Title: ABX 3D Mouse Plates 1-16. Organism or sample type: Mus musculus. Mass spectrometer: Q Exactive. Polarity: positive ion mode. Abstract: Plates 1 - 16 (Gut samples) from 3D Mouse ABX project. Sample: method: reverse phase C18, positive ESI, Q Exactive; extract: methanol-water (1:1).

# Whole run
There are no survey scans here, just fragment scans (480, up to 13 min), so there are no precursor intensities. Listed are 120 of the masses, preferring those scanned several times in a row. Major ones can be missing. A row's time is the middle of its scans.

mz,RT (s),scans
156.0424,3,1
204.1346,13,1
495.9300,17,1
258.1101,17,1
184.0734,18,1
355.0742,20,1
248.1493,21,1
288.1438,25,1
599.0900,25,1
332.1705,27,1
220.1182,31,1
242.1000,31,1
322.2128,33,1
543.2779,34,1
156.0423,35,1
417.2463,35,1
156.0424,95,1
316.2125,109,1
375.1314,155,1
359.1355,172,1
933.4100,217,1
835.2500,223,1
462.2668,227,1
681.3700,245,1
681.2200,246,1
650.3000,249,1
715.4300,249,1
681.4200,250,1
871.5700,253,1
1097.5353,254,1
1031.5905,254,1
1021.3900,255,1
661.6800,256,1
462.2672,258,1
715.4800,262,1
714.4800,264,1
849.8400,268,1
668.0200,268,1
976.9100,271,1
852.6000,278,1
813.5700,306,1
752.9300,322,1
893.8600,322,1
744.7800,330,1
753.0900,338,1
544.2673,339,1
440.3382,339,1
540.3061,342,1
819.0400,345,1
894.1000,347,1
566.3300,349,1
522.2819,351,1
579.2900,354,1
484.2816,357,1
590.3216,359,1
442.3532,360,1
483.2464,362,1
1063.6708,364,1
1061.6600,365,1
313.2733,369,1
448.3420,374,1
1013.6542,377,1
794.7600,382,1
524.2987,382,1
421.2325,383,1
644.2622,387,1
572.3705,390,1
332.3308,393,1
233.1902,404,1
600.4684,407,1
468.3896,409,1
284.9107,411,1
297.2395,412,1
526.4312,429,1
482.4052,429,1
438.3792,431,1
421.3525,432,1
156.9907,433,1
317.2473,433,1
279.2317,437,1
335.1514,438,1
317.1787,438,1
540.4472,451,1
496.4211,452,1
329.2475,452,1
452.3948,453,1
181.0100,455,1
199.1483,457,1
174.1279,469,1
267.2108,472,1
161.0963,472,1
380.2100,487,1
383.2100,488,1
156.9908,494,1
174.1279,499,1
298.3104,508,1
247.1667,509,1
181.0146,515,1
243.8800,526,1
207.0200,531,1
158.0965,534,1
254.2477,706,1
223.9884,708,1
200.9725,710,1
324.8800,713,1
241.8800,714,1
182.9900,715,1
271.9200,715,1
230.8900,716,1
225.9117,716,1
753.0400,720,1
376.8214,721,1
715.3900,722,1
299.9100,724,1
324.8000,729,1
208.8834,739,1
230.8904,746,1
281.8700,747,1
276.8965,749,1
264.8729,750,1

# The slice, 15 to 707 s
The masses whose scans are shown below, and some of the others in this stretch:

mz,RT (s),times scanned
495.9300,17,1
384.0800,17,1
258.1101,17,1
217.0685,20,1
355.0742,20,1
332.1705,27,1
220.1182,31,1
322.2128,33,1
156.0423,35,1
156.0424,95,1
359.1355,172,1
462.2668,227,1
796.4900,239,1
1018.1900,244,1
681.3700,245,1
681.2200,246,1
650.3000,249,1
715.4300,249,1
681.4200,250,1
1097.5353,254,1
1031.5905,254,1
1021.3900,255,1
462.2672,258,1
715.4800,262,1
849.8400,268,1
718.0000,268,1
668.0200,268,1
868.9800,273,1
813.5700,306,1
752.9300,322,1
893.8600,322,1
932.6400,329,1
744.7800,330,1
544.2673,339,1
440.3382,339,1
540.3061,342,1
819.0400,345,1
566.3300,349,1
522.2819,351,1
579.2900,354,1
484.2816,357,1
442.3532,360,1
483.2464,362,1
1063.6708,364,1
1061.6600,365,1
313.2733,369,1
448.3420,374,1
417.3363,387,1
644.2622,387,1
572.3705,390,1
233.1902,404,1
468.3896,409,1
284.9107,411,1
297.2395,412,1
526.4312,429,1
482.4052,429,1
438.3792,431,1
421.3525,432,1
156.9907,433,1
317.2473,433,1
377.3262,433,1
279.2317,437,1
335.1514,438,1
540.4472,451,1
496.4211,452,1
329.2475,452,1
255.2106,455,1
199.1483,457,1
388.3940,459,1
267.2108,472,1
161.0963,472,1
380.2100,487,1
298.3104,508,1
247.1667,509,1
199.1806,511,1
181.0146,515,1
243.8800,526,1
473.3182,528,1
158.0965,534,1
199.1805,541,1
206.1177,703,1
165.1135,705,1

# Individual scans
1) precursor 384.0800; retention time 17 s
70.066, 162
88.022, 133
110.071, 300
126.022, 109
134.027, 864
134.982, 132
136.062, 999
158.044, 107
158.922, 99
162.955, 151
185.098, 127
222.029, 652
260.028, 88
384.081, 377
Tentative formulas, best first: C14H18N5O4S2+, score 0.09. Low-mass fragments fit 136.062 C5H6N5+, 110.071 C5H8N3+, 70.066 C4H8N+.

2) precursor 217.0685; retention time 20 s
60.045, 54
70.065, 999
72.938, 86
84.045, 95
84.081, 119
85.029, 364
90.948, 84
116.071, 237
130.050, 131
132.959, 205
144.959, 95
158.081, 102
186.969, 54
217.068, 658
Low-mass fragments fit 84.045 C4H6NO+, 70.065 C4H8N+, 60.045 C2H6NO+.

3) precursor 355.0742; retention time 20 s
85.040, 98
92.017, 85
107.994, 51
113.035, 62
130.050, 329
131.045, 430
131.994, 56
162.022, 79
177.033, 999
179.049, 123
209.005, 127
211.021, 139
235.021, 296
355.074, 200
Fragments: 177.033 C5H9N2O3S+, 131.045 C4H7N2O3+. Likely Cys-Gly disulfide, NC(CSSCC(N)C(=O)NCC(=O)O)C(=O)NCC(=O)O or a close isomer (C10H18N4O6S2, [M+H]+). Estimated probability 0.74.

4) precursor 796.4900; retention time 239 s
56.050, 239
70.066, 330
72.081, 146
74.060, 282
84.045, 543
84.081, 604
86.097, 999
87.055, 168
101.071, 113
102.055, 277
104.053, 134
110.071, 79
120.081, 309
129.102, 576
Low-mass fragments fit 129.102 C6H13N2O+, 86.097 C5H12N+, 84.081 C5H10N+, 84.045 C4H6NO+, 70.066 C4H8N+.

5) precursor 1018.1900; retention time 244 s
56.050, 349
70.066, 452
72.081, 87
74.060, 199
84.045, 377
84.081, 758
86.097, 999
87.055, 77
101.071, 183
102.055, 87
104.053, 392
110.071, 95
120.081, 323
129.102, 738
Low-mass fragments fit 129.102 C6H13N2O+, 86.097 C5H12N+, 84.081 C5H10N+, 84.045 C4H6NO+, 70.066 C4H8N+.

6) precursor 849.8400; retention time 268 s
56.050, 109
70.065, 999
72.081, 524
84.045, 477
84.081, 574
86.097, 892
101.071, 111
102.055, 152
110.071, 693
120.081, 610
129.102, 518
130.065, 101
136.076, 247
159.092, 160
Low-mass fragments fit 120.081 C8H10N+, 110.071 C5H8N3+, 86.097 C5H12N+, 84.081 C5H10N+, 70.065 C4H8N+.

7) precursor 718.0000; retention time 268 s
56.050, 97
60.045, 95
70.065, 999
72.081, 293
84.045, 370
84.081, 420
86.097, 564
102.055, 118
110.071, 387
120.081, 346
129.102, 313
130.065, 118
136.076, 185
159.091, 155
Low-mass fragments fit 110.071 C5H8N3+, 86.097 C5H12N+, 84.081 C5H10N+, 84.045 C4H6NO+, 70.065 C4H8N+.

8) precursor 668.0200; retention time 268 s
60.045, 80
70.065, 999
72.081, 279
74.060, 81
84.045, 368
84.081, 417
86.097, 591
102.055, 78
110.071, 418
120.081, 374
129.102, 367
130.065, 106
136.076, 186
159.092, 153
Low-mass fragments fit 120.081 C8H10N+, 110.071 C5H8N3+, 86.097 C5H12N+, 84.081 C5H10N+, 70.065 C4H8N+.

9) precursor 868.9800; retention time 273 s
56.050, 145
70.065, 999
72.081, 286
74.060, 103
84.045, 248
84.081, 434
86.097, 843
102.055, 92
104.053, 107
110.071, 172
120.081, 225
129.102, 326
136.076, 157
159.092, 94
Low-mass fragments fit 129.102 C6H13N2O+, 86.097 C5H12N+, 84.081 C5H10N+, 72.081 C4H10N+, 70.065 C4H8N+.

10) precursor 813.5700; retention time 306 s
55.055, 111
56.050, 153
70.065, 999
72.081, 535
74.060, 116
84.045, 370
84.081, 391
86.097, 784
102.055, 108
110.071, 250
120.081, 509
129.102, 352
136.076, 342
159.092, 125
Low-mass fragments fit 120.081 C8H10N+, 86.097 C5H12N+, 84.081 C5H10N+, 72.081 C4H10N+, 70.065 C4H8N+.

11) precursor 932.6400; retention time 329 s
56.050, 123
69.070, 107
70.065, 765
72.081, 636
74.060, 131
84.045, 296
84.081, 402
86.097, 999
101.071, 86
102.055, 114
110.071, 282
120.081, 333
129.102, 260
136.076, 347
Low-mass fragments fit 136.076 C8H10NO+, 86.097 C5H12N+, 84.081 C5H10N+, 72.081 C4H10N+, 70.065 C4H8N+.

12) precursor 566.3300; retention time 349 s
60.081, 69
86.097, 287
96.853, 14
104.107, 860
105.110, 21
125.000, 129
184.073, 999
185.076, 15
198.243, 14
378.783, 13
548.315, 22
Fragments: 184.073 C5H15NO4P+, 125.000 C2H6O4P+, 104.107 C5H14NO+, 86.097 C5H12N+. Level 4: C23H53NO12P+.

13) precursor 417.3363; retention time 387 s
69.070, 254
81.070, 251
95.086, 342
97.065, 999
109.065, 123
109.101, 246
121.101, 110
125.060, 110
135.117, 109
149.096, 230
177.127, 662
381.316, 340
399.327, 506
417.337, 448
Peaks explained: 399.327 C27H43O2+, 177.127 C12H17O+, 97.065 C6H9O+, 95.086 C7H11+. Level 3: related to the [M+H]+ ion of 7alpha-Hydroxy-4-cholesten-3-one, CC(C)CCCC(C)C1CCC2C3C(O)C=C4CC(=O)CCC4(C)C3CCC12C, with +O (+15.9949 Da). Formula C27H44O3, [M+H]+. The scaffold is a hypothesis.

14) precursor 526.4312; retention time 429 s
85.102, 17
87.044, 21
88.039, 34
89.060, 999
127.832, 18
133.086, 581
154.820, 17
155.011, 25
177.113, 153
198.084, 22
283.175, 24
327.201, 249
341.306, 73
Ion C27H60NO8+, likely [M+NH4]+ of C27H56O8; structure open. Estimated probability 0.98. Likely class: Organooxygen compounds.
Chance of each structure for C27H56O8 [M+NH4]+: CCCCCCCCCCCCCOCCOCCOCCOCCOCCOCCOCCO (0.19); CCCCCCCCCCCC(C)OCCOCCOCCOCCOCCOCCOCCO (in silico) (0.10); other (0.71)

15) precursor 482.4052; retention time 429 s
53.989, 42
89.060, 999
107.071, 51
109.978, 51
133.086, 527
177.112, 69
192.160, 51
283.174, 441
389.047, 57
Assigned ions: 283.174 C12H27O7+, 107.071 C4H11O3+. Ion C25H56NO7+, likely [M+NH4]+ of C25H52O7; structure open. Estimated probability 0.92.
Chance of each structure for C25H52O7 [M+NH4]+: CCCCCCCCCCCCCOCCOCCOCCOCCOCCOCCO (0.28); CCCCCCCCCCCC(C)OCCOCCOCCOCCOCCOCCO (in silico) (0.06); other (0.66)

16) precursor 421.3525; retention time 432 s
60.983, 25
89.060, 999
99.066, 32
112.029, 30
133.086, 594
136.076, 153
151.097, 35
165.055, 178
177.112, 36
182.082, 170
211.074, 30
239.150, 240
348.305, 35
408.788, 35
Ion C23H49O6+, likely [M+H]+ of C23H48O6; structure open. Estimated probability 0.96. Likely class: Organooxygen compounds.
Chance of each structure for C23H48O6 [M+H]+: 2-[2-[2-[2-(2-tridecoxyethoxy)ethoxy]ethoxy]ethoxy]ethanol, CCCCCCCCCCCCCOCCOCCOCCOCCOCCO (0.16); CCCCCCCCCCCC(C)OCCOCCOCCOCCOCCO (in silico) (0.08); other (0.76)

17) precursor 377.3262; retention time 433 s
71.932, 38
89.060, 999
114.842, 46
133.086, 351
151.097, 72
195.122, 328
Fragment formulas: 195.122 C8H19O5+, 151.097 C6H15O4+. Ion C21H45O5+, likely [M+H]+ of C21H44O5; structure open. Estimated probability 0.97.
Chance of each structure for C21H44O5 [M+H]+: 2-[2-[2-(2-tridecoxyethoxy)ethoxy]ethoxy]ethanol, CCCCCCCCCCCCCOCCOCCOCCOCCO (0.46); 2-[2-[2-[2-(11-methyldodecoxy)ethoxy]ethoxy]ethoxy]ethanol, CC(C)CCCCCCCCCCOCCOCCOCCOCCO (0.03); other (0.51)

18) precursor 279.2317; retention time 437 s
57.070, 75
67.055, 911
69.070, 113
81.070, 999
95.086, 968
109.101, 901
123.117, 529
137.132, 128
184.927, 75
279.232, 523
Fragment formulas: 95.086 C7H11+, 81.070 C6H9+, 67.055 C5H7+. Composition C18H31O2+; not identified further. Estimated probability 1.00.

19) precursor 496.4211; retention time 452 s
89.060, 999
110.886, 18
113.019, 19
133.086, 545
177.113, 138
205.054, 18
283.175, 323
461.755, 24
Ion C26H58NO7+, likely [M+NH4]+ of C26H54O7; structure open. Estimated probability 0.91.

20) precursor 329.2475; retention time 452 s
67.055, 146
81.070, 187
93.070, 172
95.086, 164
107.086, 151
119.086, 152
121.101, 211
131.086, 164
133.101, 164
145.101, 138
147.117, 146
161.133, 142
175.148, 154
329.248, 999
Fragment formulas: 121.101 C9H13+, 81.070 C6H9+. Composition C22H33O2+; not identified further. Estimated probability 1.00. Likely class: Fatty Acyls.

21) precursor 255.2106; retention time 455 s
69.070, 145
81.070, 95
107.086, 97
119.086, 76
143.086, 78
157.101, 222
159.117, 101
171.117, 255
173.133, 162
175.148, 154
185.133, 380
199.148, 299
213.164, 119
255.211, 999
Fragments: 199.148 C15H19+, 185.133 C14H17+, 171.117 C13H15+, 157.101 C12H13+. Composition C19H27+; not identified further. Estimated probability 0.99.

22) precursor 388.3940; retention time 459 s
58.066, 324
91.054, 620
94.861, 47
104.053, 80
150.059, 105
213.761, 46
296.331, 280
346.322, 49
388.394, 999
Fragment formulas: 296.331 C20H42N+, 91.054 C7H7+, 58.066 C3H8N+. [M]+ of C27H50N: N-Benzyldimethylstearyl ammonium, CCCCCCCCCCCCCCCCCC[N+](C)(C)Cc1ccccc1, or an isomer much like it. Estimated probability 0.90.

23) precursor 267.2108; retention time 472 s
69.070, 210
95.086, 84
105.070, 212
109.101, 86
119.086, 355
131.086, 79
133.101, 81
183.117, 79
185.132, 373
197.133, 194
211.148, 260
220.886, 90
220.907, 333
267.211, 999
Fragment formulas: 185.132 C14H17+, 119.086 C9H11+. Composition C20H27+; not identified further. Estimated probability 0.99.

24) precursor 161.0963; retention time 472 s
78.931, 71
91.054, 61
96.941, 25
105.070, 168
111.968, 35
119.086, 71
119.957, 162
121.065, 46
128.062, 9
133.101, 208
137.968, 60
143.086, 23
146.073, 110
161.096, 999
Assigned product ions: 133.101 C10H13+, 119.086 C9H11+, 105.070 C8H9+. Composition C11H13O+; not identified further. Estimated probability 0.99.

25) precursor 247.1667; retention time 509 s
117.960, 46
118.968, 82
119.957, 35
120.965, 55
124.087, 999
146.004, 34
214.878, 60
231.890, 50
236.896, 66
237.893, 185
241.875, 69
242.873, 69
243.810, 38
Composition C12H19N6+; not identified further. Estimated probability 0.97.

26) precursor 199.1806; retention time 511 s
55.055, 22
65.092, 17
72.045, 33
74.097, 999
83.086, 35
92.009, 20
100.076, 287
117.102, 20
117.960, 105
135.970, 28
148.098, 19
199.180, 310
Fragments: 100.076 C5H10NO+, 74.097 C4H12N+. Ion C11H23N2O+, likely [M+H]+ of C11H22N2O; structure open. Estimated probability 0.95. Likely class: Organic carbonic acids and derivatives.
Chance of each structure for C11H22N2O [M+H]+: 3-cyclohexyl-1,1-diethylurea, CCN(CC)C(=O)NC1CCCCC1 (0.20); other (0.80)

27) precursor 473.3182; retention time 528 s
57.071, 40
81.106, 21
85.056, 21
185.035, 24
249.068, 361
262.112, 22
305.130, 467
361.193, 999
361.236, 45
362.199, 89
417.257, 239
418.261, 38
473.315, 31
Ion C29H46O3P+, likely [M+H]+ of C29H45O3P; structure open. Estimated probability 0.93.
Chance of each structure for C29H45O3P [M+H]+: CC(C)(C)c1ccc(OP(C)(=O)Oc2ccc(C(C)(C)C)cc2C(C)(C)C)c(C(C)(C)C)c1 (0.25); bis(2,4-ditert-butylphenyl) methyl phosphite, COP(Oc1ccc(C(C)(C)C)cc1C(C)(C)C)Oc1ccc(C(C)(C)C)cc1C(C)(C)C (0.14); Cc1cc(C(C)(C)C)c(OP(O)Oc2ccc(C(C)(C)C)cc2C(C)(C)C)c(C(C)(C)C)c1 (0.11); other (0.50)

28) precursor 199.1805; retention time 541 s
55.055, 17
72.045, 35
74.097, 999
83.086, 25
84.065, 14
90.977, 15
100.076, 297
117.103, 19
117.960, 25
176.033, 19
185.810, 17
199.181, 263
Assigned ions: 100.076 C5H10NO+, 74.097 C4H12N+. Ion C11H23N2O+, likely [M+H]+ of C11H22N2O; structure open. Estimated probability 0.96.
Chance of each structure for C11H22N2O [M+H]+: 3-cyclohexyl-1,1-diethylurea, CCN(CC)C(=O)NC1CCCCC1 (0.20); other (0.80)

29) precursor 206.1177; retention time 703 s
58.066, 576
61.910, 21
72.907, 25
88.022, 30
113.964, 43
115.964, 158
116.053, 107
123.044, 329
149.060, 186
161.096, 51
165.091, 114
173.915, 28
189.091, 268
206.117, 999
Fragment formulas: 189.091 C12H13O2+, 165.091 C10H13O2+, 161.096 C11H13O+, 149.060 C9H9O2+, 123.044 C7H7O2+, 58.066 C3H8N+. Composition C12H16NO2+; not identified further. Estimated probability 0.98.

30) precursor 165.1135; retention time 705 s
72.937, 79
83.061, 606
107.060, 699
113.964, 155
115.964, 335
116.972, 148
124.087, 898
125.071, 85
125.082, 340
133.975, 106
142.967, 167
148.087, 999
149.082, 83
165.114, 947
Assigned product ions: 148.087 C8H10N3+, 124.087 C6H10N3+. Composition C8H13N4+; not identified further. Estimated probability 1.00.

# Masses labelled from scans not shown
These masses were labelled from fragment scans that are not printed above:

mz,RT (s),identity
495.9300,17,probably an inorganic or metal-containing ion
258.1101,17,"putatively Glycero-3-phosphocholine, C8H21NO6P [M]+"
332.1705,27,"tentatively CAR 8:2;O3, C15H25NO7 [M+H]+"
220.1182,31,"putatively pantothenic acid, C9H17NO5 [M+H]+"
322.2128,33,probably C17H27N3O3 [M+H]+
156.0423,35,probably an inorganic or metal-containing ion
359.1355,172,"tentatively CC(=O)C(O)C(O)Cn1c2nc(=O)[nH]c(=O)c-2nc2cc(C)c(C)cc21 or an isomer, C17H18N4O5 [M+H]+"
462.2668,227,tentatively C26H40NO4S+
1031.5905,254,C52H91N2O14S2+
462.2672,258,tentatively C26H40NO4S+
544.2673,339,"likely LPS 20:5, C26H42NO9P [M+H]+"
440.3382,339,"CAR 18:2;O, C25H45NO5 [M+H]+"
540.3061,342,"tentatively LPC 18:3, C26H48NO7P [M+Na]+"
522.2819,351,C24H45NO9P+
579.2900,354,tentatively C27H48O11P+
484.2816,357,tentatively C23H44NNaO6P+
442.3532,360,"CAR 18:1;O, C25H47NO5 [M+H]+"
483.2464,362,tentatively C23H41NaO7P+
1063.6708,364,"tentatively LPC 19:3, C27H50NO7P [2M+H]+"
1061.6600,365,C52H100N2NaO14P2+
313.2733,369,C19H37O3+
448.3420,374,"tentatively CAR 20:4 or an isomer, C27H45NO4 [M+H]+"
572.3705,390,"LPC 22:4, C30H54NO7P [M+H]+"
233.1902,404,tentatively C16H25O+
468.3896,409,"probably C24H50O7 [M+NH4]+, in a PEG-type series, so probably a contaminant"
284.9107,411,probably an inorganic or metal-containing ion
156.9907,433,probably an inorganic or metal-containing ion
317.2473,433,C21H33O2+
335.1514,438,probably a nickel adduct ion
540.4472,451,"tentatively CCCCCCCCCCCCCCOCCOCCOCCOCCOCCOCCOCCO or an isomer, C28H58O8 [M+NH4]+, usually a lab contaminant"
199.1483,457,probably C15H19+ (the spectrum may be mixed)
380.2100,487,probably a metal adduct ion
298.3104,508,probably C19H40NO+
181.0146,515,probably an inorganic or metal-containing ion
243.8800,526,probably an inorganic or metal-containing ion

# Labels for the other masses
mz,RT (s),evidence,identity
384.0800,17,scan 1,unknown
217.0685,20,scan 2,unknown
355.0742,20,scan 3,"likely Cys-Gly disulfide or an isomer, C10H18N4O6S2 [M+H]+"
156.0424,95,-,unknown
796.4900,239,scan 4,unknown
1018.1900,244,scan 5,unknown
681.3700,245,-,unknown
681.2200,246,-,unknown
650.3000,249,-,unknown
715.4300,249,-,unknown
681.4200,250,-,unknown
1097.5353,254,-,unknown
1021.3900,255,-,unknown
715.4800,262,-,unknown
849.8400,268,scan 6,unknown
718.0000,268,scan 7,unknown
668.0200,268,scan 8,unknown
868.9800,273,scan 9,unknown
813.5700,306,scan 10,unknown
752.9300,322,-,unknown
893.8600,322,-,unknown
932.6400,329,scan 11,unknown
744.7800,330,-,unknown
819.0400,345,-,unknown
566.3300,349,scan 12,C23H53NO12P+
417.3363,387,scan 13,probably C27H44O3 [M+H]+
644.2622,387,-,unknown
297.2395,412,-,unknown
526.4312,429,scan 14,probably C27H56O8 [M+NH4]+
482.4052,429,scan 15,probably C25H52O7 [M+NH4]+
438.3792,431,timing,probably [M+NH4]+ of the molecule that gives 421.3525 (C23H48O6)
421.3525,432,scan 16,probably C23H48O6 [M+H]+
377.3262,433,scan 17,probably C21H44O5 [M+H]+
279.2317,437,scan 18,C18H31O2+
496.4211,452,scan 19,"probably C26H54O7 [M+NH4]+, in a PEG-type series, so probably a contaminant"
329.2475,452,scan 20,C22H33O2+
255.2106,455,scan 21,C19H27+
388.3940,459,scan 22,"N-Benzyldimethylstearyl ammonium or an isomer, C27H50N [M]+, usually a lab contaminant"
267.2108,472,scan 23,C20H27+
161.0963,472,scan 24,C11H13O+
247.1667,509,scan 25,C12H19N6+
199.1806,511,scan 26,probably C11H22N2O [M+H]+
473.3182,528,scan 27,probably C29H45O3P [M+H]+
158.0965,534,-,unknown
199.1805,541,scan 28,probably C11H22N2O [M+H]+
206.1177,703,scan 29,C12H16NO2+
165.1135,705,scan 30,C8H13N4+

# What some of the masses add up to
- At 432 s, 2 masses probably come from one molecule, C23H48O6: 421.3525 [M+H]+ and 438.3792 [M+NH4]+.